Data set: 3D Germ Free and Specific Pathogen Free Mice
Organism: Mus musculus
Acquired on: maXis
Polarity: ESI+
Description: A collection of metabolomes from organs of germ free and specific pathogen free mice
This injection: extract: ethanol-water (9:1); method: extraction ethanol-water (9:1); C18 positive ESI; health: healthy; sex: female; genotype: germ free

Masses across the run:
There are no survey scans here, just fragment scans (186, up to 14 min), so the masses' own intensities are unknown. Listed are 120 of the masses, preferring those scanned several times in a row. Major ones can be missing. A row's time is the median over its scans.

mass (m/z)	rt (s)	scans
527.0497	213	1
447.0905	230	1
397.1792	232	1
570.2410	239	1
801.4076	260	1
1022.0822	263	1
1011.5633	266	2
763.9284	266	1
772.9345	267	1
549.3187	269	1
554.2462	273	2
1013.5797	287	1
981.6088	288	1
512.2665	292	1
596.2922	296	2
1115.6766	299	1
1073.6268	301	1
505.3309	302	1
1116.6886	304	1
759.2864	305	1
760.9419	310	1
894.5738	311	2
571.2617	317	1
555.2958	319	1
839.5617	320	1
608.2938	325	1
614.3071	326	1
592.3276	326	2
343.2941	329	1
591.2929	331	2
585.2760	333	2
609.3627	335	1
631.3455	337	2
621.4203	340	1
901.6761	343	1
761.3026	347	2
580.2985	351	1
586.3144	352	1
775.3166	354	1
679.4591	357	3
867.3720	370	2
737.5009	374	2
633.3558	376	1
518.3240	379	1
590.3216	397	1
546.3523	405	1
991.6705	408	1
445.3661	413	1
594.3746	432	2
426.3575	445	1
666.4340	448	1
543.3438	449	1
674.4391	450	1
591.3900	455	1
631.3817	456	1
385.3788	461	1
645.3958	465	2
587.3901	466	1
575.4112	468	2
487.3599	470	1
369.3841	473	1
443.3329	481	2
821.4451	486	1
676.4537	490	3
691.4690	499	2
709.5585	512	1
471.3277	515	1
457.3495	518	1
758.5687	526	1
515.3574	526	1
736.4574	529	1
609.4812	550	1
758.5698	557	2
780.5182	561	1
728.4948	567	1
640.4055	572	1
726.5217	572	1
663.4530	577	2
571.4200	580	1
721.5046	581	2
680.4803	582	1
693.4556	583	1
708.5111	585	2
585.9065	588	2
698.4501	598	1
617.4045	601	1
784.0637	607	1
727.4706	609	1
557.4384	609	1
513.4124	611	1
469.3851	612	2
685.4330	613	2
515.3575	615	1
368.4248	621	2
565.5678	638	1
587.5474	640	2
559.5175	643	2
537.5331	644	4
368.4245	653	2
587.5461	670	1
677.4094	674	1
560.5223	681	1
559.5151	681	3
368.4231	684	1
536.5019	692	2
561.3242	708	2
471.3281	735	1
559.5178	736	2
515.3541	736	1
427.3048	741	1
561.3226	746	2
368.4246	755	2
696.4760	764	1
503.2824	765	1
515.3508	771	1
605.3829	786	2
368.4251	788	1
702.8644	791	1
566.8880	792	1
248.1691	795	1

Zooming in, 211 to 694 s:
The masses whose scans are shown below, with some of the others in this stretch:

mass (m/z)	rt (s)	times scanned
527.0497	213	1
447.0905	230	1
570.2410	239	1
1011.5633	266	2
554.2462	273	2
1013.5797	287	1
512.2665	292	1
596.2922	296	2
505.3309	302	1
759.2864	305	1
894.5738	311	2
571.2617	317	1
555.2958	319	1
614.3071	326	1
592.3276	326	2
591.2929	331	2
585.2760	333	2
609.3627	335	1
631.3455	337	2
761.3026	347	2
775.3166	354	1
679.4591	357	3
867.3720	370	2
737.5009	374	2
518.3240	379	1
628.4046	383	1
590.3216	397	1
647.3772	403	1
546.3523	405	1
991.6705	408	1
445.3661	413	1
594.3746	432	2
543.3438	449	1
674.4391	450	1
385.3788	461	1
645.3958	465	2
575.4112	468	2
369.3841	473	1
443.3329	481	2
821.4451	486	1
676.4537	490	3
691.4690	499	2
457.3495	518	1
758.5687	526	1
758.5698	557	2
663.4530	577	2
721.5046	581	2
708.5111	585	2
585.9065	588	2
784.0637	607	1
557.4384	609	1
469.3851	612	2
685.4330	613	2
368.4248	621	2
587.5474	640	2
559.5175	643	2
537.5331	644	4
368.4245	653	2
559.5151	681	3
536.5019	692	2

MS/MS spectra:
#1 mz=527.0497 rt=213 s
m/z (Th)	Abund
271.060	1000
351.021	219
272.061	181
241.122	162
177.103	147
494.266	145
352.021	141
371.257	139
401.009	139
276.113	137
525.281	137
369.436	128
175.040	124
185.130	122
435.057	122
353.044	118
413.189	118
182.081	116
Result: Best ion formula, uncertain: C21H19O14S+.

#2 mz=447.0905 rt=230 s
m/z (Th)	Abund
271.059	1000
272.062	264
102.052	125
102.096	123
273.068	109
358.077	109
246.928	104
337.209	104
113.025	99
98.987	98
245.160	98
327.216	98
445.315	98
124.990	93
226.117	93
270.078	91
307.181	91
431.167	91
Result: Ion formula C21H19O11+; adduct and structure open. (p = 0.99). Likely class: Flavonoids.
Structure candidates for C21H18O11 [M+H]+, most likely first:
- O=C(O)C1OC(Oc2ccc(-c3coc4cc(O)cc(O)c4c3=O)cc2)C(O)C(O)C1O (0.07)
- O=C(O)C1OC(Oc2cc(O)c3c(=O)c(-c4ccc(O)cc4)coc3c2)C(O)C(O)C1O (0.05)
- not listed (0.88)
Assigned peaks:
- 271.059 C15H11O5+

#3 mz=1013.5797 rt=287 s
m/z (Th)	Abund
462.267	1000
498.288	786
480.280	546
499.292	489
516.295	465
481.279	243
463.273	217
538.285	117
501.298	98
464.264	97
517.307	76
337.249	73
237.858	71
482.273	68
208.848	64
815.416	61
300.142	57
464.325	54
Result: Ion formula C52H89N2O13S2+; adduct and structure open. This ion alone may not settle the call. (p = 0.93).
Assigned peaks:
- 815.416 C40H67N2O11S2+
- 337.249 C19H33N2O3+
- 300.142 C18H22NOS+

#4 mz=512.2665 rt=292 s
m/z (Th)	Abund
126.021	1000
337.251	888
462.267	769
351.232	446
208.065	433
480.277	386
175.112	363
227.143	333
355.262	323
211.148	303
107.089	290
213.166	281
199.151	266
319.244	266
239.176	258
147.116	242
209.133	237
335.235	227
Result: Best ion formula, uncertain: C26H42NO7S+. (p = 0.88).
Assigned peaks:
- 355.262 C24H35O2+
- 351.232 C24H31O2+
- 337.251 C24H33O+
- 335.235 C24H31O+
- 227.143 C16H19O+
- 213.166 C13H25S+
- 211.148 C16H19+
- 209.133 C16H17+
- 208.065 C7H14NO4S+
- 199.151 C12H23S+
- 175.112 C12H15O+
- 126.021 C2H8NO3S+

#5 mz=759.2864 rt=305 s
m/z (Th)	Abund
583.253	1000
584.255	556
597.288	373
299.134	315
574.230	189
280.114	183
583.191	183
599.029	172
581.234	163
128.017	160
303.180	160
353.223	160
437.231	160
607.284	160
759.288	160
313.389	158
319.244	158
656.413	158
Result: Neutral losses: C6H8O6 to 583.253. Ranked ion formulas (unconfirmed): C42H44N2NaO10+, score 0.21.

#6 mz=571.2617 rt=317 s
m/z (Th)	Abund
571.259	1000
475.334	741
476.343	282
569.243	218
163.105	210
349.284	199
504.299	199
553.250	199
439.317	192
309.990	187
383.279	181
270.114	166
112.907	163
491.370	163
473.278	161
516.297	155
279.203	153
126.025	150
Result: Neutral losses: H2O to 553.250.

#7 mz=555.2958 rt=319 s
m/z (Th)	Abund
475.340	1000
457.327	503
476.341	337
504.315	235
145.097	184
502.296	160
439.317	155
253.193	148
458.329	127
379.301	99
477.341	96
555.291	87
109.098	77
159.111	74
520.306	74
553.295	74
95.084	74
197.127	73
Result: Likely formula C27H48O8S ([M+Na]+, ion C27H48NaO8S+). (p = 0.93). Likely class: Steroids and steroid derivatives.
Assigned peaks:
- 555.291 C27H48NaO8S+ (precursor)
- 475.340 C27H48NaO5+ loss of SO3
- 457.327 C27H46NaO4+ loss of H2O4S

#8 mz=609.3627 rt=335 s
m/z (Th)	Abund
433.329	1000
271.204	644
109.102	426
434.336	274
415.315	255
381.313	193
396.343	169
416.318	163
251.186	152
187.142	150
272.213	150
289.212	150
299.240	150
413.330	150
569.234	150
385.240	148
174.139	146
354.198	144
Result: Best ion formula, uncertain: C33H53O10+. The call may need more than this one scan.

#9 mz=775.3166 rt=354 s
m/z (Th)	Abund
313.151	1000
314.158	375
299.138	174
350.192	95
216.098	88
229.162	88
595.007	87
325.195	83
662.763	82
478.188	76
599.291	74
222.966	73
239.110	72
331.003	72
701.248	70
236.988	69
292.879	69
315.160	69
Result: Best ion formula, uncertain: C40H47N4O12+. (p = 0.58). Likely class: Tetrapyrroles and derivatives.
Assigned peaks:
- 701.248 C36H37N4O11+ loss of C4H10O
- 478.188 C27H28NO7+
- 331.003 C10H7N2O11+
- 299.138 C17H19N2O3+
- 236.988 C6H5O10+
- 216.098 C8H14N3O4+

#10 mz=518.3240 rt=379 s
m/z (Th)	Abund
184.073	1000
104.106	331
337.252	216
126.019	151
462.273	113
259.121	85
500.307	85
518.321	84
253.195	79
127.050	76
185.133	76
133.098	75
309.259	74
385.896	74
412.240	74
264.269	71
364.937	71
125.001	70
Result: Level 3: LPC 18:3 | C26H48NO7P | [M+H]+.
Assigned peaks:
- 518.321 C26H49NO7P+ (precursor)
- 309.259 C23H33+
- 264.269 C18H34N+
- 253.195 C19H25+
- 185.133 C14H17+
- 184.073 C5H15NO4P+
- 126.019 C5H4NO3+
- 125.001 C2H6O4P+

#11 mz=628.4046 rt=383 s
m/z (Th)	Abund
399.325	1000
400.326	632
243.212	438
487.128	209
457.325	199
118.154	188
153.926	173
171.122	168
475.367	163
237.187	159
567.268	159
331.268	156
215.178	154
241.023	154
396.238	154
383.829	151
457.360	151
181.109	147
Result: Best ion formula, uncertain: C33H58NO10+. This ion alone may not settle the call.

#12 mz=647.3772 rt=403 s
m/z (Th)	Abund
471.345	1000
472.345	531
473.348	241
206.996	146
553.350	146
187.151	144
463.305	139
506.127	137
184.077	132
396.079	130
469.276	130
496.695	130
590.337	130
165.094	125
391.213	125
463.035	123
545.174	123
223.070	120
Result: Best ion formula, uncertain: C34H56NaO10+. Some main peaks are unassigned, so the spectrum may be mixed.

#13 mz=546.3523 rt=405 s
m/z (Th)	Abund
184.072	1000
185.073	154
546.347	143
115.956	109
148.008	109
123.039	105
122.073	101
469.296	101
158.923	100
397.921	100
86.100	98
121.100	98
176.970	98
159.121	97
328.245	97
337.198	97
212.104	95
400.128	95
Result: lysophosphatidylcholine; LPC 20:3; C28H52NO7P; [M+H]+.
Assigned peaks:
- 469.296 C25H44NO5P+•
- 212.104 C7H19NO4P+

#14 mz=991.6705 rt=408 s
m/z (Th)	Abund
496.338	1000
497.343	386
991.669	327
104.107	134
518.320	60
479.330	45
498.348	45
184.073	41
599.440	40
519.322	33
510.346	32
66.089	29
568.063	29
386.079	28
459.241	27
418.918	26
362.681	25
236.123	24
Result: Ion formula C48H101N2O14P2+; adduct and structure open. (p = 0.97). Likely class: Glycerophospholipids.
Assigned peaks:
- 991.669 C48H101N2O14P2+ (precursor)
- 496.338 C24H51NO7P+
- 184.073 C5H15NO4P+
- 104.107 C5H14NO+

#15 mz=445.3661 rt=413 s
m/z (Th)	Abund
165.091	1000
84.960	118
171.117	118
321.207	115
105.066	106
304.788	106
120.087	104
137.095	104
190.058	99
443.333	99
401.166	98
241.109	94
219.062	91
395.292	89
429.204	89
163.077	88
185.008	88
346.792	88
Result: Best ion formula, uncertain: C29H49O3+. (p = 0.81).
Assigned peaks:
- 171.117 C13H15+
- 165.091 C10H13O2+

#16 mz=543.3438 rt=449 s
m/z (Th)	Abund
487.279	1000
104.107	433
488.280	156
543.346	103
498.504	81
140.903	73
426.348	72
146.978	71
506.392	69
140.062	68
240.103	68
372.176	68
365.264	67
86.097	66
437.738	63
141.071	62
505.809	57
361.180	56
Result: By mass alone: 141.071 C11H9+, 104.107 C5H14NO+, 86.097 C5H12N+. Often a marker: 104.107 (choline); isomers are possible.

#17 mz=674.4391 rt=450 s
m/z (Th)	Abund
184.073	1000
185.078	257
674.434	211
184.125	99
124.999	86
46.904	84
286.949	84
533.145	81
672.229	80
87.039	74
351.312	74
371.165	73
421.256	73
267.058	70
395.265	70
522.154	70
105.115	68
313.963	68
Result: Best ion formula, uncertain: C35H65NO9P+. (p = 0.79).
Assigned peaks:
- 674.434 C35H65NO9P+ (precursor)
- 421.256 C24H37O6+
- 184.073 C5H15NO4P+

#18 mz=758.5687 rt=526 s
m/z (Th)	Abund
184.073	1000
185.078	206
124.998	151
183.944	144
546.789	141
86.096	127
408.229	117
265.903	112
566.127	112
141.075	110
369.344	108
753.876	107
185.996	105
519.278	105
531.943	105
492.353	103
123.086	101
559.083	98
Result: PC 34:2, C42H80NO8P, [M+H]+; phosphatidylcholine by its class-specific fragments.
Assigned peaks:
- 408.229 C22H35NO4P+
- 184.073 C5H15NO4P+
- 86.096 C5H12N+

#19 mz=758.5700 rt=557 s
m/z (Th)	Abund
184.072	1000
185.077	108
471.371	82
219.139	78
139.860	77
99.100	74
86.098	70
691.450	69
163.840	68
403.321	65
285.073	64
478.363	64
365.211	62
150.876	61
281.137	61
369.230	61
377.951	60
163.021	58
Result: Fragments are those of a phosphatidylcholine. Mass fits PC 34:2, C42H80NO8P, as [M+H]+.
Assigned peaks:
- 478.363 C25H53NO5P+
- 403.321 C26H43O3+
- 285.073 C9H18O8P+
- 281.137 C15H21O5+
- 219.139 C14H19O2+

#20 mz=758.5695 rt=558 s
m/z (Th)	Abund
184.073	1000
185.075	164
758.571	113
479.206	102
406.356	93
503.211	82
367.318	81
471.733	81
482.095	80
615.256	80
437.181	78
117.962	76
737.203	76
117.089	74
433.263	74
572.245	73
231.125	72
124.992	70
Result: Fragments are those of a phosphatidylcholine. Mass fits PC 34:2, C42H80NO8P, as [M+H]+.
Assigned peaks:
- 758.571 C42H81NO8P+ (precursor)
- 184.073 C5H15NO4P+

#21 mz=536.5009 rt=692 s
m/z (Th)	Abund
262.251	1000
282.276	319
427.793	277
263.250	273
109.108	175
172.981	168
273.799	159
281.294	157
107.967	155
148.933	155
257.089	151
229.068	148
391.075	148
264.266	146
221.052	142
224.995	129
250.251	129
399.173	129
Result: Ion formula C34H66NO3+; adduct and structure open. This scan alone may not settle the call. Some main peaks are unassigned, so the spectrum may be mixed.

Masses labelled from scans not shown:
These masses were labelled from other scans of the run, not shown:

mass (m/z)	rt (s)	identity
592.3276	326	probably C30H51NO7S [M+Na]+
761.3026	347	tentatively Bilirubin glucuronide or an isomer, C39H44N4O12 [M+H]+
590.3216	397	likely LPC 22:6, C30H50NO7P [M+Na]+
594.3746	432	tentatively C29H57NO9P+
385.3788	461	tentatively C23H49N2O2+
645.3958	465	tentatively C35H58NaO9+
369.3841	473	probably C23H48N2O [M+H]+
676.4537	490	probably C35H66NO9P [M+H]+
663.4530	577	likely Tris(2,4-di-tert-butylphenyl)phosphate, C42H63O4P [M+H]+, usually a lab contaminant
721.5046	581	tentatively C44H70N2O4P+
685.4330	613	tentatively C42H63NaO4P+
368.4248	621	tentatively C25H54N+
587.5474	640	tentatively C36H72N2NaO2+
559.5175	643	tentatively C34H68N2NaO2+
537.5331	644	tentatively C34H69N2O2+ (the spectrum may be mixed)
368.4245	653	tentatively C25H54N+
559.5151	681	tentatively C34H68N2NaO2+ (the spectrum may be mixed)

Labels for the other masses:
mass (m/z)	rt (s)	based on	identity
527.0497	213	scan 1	tentatively C21H19O14S+
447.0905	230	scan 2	C21H19O11+
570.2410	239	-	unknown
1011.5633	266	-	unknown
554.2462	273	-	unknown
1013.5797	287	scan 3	probably C52H89N2O13S2+
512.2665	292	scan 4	tentatively C26H42NO7S+
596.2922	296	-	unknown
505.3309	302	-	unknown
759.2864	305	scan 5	unknown
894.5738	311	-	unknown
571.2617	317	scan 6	unknown
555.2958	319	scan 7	probably C27H48O8S [M+Na]+
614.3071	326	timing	probably [M+2Na-H]+ of the molecule that gives 592.3276 (C30H51NO7S)
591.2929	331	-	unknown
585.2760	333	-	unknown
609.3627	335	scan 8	tentatively C33H53O10+
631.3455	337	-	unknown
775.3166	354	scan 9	tentatively C40H47N4O12+
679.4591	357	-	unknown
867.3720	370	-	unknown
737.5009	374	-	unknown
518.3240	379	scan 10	LPC 18:3, C26H48NO7P [M+H]+
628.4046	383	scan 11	tentatively C33H58NO10+
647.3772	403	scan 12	tentatively C34H56NaO10+ (the spectrum may be mixed)
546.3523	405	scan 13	LPC 20:3, C28H52NO7P [M+H]+
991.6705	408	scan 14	C48H101N2O14P2+
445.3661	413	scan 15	tentatively C29H49O3+
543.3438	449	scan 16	unknown
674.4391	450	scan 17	tentatively C35H65NO9P+
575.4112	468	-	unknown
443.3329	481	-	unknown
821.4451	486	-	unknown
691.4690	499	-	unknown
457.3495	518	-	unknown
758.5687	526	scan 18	PC 34:2, C42H80NO8P [M+H]+
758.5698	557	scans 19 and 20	PC 34:2, C42H80NO8P [M+H]+
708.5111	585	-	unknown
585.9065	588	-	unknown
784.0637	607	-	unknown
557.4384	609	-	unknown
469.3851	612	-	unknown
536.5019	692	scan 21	probably C34H66NO3+ (the spectrum may be mixed)

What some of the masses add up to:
- At 326 s, 2 masses probably come from one molecule, C30H51NO7S: 592.3276 [M+Na]+ and 614.3071 [M+2Na-H]+.